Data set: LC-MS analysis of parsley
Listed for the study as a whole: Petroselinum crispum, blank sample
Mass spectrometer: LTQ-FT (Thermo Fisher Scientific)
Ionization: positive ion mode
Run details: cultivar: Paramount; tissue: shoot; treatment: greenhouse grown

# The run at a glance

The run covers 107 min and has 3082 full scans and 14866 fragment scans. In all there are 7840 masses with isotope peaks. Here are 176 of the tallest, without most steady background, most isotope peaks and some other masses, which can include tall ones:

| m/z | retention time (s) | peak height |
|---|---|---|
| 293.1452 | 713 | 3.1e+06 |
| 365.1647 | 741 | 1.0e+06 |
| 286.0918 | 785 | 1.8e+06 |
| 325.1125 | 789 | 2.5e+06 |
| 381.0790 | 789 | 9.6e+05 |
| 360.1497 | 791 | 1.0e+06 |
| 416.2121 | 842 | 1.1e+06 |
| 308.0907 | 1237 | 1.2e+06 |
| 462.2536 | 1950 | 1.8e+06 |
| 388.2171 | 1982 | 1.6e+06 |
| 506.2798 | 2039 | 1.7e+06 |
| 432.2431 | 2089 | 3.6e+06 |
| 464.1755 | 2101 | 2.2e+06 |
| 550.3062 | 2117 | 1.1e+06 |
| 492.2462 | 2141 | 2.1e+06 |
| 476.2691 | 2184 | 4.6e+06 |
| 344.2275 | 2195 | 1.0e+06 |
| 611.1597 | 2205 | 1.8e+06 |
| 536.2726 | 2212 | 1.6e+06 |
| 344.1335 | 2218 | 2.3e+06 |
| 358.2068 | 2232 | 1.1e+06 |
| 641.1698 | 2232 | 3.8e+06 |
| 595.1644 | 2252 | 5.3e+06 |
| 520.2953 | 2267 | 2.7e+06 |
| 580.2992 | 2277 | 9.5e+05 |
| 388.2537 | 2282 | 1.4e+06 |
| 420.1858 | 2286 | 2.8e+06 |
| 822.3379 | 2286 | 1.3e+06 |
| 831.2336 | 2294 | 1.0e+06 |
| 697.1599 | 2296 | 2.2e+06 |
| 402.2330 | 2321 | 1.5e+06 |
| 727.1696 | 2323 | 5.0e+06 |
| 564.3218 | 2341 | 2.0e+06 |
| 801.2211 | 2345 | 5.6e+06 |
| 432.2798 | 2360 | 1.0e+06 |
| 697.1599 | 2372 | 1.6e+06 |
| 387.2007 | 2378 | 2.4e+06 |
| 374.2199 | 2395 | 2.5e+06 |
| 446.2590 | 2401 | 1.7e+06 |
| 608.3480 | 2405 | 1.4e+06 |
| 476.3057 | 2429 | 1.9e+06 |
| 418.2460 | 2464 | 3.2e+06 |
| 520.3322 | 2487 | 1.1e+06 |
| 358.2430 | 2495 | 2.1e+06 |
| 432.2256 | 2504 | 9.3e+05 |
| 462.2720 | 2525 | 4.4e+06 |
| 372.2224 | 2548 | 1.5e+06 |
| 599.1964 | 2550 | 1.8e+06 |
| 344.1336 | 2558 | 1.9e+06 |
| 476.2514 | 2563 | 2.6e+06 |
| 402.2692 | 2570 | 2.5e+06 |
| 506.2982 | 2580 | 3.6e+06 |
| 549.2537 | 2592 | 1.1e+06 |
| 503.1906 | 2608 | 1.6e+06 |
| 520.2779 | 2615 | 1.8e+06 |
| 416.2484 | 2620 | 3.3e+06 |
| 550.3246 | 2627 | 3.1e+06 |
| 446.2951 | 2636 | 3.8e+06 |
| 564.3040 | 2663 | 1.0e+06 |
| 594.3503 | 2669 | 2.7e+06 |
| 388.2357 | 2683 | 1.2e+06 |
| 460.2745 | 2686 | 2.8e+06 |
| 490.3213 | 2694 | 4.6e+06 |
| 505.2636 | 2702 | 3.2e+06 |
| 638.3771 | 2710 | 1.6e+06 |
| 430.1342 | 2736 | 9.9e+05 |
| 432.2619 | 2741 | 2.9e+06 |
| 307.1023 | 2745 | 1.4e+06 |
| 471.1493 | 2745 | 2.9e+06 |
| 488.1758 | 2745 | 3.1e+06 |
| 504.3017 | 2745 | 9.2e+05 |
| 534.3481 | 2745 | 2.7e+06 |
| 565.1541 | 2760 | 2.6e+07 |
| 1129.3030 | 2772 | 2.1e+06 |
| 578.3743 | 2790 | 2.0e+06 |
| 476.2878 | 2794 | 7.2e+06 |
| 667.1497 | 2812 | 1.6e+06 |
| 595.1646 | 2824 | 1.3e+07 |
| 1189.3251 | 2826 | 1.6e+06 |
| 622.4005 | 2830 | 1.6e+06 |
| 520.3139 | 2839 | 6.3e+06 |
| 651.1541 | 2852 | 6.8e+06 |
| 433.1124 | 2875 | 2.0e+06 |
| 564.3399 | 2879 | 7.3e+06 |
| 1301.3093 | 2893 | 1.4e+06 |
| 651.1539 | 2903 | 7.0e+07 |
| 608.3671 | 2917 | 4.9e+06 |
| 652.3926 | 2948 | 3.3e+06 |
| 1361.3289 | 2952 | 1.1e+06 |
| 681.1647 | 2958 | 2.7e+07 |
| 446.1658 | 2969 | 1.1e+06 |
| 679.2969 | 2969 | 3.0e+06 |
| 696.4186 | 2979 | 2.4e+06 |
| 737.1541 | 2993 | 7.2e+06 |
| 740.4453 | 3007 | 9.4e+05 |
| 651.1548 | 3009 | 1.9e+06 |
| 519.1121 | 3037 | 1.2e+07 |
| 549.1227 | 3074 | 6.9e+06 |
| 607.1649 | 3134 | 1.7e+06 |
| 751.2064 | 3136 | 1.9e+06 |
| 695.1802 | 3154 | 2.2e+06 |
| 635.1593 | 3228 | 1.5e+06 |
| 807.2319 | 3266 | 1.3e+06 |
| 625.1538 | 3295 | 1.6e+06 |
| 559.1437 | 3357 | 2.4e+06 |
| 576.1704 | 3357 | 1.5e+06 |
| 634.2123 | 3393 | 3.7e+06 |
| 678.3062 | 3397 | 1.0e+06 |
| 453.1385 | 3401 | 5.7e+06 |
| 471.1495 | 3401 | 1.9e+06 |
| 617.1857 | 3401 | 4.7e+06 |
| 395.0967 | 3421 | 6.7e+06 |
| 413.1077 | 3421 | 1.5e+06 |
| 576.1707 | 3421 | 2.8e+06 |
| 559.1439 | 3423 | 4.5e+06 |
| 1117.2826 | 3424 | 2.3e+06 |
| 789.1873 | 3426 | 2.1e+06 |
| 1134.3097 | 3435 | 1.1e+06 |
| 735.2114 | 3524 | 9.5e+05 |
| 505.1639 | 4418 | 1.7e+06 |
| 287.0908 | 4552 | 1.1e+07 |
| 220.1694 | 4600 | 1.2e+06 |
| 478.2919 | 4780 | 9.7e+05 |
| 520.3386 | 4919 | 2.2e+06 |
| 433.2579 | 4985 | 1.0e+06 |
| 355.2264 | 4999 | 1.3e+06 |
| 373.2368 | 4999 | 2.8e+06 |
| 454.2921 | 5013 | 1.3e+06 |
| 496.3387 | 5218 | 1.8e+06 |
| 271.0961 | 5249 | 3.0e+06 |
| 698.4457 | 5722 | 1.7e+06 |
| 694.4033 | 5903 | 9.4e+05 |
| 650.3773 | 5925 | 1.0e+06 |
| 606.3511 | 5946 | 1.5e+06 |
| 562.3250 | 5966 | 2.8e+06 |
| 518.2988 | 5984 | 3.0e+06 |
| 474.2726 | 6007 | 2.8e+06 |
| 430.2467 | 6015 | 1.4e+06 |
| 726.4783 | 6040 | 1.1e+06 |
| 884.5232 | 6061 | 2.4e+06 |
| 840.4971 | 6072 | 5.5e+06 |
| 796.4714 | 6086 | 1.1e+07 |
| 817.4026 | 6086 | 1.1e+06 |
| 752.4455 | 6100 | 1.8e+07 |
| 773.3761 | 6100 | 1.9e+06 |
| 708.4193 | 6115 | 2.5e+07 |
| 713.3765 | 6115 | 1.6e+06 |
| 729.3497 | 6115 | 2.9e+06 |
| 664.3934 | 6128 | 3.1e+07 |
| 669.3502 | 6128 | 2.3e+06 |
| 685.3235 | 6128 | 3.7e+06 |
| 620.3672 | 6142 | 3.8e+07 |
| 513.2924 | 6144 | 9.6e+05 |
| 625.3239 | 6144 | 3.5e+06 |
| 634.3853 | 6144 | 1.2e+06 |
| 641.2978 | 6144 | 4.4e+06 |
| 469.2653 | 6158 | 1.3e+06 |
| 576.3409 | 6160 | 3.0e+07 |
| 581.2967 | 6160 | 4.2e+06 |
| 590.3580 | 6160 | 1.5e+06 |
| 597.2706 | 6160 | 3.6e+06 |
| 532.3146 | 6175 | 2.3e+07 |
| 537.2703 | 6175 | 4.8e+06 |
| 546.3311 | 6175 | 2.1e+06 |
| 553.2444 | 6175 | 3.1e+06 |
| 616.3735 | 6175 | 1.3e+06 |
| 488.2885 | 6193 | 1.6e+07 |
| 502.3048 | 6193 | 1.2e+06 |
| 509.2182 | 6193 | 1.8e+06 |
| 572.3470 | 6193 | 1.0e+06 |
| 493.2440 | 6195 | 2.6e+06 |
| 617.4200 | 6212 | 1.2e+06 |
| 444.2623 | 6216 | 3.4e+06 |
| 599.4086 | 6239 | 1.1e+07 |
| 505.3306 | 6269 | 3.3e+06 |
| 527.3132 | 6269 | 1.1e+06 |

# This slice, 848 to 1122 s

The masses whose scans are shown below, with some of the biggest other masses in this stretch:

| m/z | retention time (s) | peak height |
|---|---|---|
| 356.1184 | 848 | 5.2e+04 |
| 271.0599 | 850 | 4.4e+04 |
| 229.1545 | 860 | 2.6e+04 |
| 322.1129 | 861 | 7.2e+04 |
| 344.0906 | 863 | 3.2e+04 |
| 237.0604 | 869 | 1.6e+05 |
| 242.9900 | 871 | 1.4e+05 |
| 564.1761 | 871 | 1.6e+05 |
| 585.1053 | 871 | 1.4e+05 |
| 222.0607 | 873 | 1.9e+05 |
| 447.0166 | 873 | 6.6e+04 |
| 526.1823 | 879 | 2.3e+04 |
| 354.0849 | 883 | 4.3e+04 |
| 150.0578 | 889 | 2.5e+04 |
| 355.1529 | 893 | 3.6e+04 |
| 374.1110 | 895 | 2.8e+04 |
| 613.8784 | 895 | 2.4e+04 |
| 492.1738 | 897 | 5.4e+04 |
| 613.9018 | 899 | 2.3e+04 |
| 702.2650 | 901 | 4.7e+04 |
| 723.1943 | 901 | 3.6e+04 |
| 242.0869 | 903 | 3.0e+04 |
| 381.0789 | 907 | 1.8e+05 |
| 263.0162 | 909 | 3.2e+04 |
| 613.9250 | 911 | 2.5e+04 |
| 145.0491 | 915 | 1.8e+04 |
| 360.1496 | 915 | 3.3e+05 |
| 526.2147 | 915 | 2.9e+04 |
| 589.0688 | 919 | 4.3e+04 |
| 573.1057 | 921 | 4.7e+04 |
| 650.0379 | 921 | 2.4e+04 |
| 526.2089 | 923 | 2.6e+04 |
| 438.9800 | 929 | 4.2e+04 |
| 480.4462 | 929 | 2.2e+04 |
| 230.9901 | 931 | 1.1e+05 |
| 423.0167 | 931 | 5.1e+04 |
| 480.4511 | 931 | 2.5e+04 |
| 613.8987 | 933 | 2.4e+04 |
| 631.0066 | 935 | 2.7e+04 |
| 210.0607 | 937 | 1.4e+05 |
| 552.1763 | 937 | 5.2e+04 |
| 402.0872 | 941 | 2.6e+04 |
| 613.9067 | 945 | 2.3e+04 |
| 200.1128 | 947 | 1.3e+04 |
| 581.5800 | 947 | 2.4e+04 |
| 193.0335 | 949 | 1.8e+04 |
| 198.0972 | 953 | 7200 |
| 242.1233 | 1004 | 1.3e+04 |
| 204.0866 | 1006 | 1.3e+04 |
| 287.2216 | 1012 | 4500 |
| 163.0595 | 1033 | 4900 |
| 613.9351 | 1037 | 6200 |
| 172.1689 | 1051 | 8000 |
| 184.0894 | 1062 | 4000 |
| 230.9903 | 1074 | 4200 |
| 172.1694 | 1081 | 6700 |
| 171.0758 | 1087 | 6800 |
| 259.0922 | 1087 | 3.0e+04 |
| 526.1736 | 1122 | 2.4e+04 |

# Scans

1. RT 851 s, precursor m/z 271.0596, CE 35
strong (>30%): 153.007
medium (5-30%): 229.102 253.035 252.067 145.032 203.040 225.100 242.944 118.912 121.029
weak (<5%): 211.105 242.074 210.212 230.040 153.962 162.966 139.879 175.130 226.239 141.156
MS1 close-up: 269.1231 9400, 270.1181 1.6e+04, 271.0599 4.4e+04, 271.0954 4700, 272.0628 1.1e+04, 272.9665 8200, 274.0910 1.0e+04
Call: Tentative composition C15H11O5+. This scan alone may not settle the call.

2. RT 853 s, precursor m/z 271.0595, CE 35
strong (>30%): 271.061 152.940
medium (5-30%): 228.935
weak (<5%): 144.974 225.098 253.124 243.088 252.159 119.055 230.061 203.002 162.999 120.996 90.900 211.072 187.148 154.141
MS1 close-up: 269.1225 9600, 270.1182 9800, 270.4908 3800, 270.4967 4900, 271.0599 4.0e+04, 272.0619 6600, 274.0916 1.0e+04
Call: Tentative composition C15H11O5+. This scan alone may not settle the call.

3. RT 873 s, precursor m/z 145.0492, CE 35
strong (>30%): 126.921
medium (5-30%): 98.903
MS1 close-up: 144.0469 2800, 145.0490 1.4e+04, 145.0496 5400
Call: Tentative composition C6H9O4+. This scan alone may not settle the call. Some main peaks are unassigned, so the spectrum may be mixed.

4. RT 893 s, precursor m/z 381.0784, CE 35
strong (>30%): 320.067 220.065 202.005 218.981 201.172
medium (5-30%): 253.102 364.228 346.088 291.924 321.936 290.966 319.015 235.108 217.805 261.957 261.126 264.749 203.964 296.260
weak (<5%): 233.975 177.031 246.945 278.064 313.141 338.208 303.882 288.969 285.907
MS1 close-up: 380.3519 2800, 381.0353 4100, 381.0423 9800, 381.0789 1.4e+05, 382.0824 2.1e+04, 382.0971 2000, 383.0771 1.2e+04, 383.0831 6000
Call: Tentative formulas, best first: C13H21N2O7S2+ 0.12.

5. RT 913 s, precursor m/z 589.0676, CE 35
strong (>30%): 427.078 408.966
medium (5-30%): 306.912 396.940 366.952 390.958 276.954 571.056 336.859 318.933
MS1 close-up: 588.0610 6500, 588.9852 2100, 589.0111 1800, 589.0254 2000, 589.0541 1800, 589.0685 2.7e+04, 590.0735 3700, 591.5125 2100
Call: Likely inorganic or metal-containing ion. Estimated probability 0.65.

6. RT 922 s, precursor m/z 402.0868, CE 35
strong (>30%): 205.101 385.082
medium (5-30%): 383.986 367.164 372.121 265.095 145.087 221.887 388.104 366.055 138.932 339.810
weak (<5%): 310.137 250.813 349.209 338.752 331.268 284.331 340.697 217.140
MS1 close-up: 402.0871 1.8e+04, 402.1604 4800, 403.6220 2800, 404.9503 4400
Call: Tentative formulas, best first: C15H20F3KN3O2S+ 0.97. Top candidate: [M+K]+ of C15H20F3N3O2S.

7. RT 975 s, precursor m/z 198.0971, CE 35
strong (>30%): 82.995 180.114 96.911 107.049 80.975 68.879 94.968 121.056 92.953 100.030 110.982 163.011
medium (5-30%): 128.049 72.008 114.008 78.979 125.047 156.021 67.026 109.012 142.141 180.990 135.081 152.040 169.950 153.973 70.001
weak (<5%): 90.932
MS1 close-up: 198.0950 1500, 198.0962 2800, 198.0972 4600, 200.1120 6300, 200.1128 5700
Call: Unassigned.

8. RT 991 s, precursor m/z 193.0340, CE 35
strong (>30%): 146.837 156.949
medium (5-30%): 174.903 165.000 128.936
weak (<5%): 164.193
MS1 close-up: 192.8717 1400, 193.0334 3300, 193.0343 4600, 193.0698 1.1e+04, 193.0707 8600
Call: Likely inorganic or metal-containing ion. Estimated probability 0.65. The spectrum may be mixed.

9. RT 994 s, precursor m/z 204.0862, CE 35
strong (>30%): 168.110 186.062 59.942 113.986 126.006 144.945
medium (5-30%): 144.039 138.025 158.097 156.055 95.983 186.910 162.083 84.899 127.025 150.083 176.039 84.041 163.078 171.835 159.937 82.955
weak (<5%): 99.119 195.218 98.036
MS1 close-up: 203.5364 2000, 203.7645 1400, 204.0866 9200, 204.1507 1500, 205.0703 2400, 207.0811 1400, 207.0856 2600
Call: Mass differences fit HCl to 168.110.

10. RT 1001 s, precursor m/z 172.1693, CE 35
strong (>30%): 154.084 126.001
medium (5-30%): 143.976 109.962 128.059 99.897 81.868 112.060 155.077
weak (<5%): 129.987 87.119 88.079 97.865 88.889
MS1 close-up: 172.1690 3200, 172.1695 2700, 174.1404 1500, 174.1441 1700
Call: Tentative composition C10H22NO+. Some main peaks are unassigned, so the spectrum may be mixed.

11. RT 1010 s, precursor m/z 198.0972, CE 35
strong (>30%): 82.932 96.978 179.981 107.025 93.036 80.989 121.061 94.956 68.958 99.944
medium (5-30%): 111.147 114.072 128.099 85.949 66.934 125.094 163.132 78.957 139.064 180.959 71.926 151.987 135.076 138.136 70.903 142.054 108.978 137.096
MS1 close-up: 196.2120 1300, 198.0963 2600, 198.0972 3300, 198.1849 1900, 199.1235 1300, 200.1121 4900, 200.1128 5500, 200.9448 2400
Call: Not annotated. The spectrum may be mixed.

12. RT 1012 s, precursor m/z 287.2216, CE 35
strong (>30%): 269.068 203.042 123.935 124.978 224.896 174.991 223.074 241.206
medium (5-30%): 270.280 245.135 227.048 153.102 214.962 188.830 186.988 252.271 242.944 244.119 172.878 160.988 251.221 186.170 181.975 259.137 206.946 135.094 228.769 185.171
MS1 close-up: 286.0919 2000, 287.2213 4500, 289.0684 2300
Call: Tentative composition C16H31O4+. Some main peaks are unassigned, so the spectrum may be mixed.

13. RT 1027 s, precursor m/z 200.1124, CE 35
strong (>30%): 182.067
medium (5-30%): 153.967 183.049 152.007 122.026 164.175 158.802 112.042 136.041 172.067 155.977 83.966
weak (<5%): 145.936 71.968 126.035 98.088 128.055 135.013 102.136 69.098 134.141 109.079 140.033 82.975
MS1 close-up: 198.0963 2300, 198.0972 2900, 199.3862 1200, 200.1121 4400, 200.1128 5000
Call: Tentative composition C6H18NO6+. Another ion of the same compound would help confirm this. Some main peaks are unassigned, so the spectrum may be mixed. The spectrum may be mixed.

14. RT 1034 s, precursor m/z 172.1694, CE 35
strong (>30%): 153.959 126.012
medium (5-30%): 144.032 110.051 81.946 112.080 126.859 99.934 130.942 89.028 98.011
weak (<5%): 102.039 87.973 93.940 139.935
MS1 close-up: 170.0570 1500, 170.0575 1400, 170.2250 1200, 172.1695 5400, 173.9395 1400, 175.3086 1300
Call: Tentative composition C10H22NO+. Some main peaks are unassigned, so the spectrum may be mixed.

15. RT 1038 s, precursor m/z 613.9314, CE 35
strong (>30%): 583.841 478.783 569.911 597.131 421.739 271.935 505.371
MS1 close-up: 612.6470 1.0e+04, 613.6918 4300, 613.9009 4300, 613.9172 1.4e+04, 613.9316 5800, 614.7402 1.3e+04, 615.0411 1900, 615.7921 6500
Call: Likely inorganic or metal-containing ion. Estimated probability 0.65. The spectrum may be mixed.

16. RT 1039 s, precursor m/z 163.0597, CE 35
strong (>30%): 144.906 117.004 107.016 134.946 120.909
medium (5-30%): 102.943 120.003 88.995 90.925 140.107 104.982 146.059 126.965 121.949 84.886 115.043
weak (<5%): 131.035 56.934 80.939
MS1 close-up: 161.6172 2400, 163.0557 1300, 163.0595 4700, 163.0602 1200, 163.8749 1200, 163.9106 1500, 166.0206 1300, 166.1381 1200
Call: Tentative composition C6H11O5+. Another ion of the same compound would help confirm this. Some main peaks are unassigned, so the spectrum may be mixed.

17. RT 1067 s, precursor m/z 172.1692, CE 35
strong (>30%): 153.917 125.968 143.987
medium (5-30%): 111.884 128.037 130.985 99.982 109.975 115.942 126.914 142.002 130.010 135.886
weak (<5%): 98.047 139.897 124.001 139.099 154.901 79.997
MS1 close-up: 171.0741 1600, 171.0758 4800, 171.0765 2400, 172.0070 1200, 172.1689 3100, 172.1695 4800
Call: Tentative composition C10H22NO+. Some main peaks are unassigned, so the spectrum may be mixed.

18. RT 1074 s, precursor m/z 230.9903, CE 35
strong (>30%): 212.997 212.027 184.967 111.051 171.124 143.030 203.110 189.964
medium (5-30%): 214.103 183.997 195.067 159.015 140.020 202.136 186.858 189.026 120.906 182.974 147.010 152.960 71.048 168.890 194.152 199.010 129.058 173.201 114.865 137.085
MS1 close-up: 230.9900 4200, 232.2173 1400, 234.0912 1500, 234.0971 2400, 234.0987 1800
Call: Unassigned.

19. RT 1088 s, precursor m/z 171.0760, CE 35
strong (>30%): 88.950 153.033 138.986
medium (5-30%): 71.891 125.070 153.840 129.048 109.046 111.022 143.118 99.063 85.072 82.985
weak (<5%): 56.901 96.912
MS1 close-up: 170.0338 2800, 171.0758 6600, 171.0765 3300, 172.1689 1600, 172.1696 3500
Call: Mass differences fit CH2O2 to 125.070.

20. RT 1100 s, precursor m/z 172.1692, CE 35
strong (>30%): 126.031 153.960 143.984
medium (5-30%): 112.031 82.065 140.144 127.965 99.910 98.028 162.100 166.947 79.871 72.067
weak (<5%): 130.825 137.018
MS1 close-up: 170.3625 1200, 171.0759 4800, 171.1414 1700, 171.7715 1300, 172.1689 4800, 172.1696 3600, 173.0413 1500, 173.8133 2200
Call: Tentative composition C10H22NO+. This scan alone may not settle the call. Some main peaks are unassigned, so the spectrum may be mixed. The spectrum may be mixed.

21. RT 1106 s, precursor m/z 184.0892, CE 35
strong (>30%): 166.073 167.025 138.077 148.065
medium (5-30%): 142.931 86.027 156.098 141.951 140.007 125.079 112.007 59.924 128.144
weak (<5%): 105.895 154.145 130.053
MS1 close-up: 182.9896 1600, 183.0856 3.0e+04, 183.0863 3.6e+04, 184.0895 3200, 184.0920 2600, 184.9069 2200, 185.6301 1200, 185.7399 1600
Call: Not annotated.

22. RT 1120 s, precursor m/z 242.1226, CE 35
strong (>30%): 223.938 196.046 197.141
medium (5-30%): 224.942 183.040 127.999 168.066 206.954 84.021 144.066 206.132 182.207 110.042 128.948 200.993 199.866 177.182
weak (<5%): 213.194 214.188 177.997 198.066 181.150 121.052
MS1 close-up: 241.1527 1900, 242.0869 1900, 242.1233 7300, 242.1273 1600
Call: Not annotated.

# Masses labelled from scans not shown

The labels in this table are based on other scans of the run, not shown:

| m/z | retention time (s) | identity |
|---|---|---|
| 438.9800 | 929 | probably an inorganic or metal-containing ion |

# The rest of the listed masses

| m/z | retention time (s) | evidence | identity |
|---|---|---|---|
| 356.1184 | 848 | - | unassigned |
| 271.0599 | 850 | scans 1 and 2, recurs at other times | tentatively C15H11O5+ (perhaps background, or a peak's tail) |
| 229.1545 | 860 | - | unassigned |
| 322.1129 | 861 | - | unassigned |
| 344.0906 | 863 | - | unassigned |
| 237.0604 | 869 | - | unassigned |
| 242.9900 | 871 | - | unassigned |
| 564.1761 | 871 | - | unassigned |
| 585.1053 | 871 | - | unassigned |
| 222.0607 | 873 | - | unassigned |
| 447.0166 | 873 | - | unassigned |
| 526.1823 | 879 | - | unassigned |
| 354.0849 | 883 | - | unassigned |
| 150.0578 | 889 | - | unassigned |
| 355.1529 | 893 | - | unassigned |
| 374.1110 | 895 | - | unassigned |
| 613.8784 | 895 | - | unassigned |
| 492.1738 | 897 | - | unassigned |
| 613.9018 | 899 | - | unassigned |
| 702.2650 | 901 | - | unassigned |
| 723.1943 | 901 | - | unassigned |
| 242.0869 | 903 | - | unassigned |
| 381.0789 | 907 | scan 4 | unassigned |
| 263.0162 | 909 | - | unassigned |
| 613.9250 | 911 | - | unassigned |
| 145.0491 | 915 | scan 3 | tentatively C6H9O4+ (the spectrum may be mixed) |
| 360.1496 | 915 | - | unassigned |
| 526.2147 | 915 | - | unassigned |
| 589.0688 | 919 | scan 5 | probably an inorganic or metal-containing ion |
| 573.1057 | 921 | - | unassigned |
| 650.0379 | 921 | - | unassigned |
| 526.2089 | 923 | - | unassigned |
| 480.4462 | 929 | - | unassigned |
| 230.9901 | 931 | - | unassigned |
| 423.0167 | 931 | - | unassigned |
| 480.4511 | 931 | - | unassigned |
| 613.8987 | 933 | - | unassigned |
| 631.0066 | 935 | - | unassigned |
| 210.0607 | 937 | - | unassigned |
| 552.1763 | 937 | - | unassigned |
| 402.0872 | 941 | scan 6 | unassigned |
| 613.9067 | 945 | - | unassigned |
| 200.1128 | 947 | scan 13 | tentatively C6H18NO6+ (the spectrum may be mixed) |
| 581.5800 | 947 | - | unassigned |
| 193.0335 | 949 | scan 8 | probably an inorganic or metal-containing ion |
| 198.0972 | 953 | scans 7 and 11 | unassigned |
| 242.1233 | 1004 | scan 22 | unassigned |
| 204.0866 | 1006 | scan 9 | unassigned |
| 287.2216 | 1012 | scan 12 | tentatively C16H31O4+ (the spectrum may be mixed) |
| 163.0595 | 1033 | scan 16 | tentatively C6H11O5+ (the spectrum may be mixed) |
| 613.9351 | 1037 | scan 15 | probably an inorganic or metal-containing ion |
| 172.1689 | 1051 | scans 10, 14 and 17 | tentatively C10H22NO+ (the spectrum may be mixed) |
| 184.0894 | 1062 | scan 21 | unassigned |
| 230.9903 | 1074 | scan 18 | unassigned |
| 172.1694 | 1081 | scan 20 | tentatively C10H22NO+ (the spectrum may be mixed) |
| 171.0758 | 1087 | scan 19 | unassigned |
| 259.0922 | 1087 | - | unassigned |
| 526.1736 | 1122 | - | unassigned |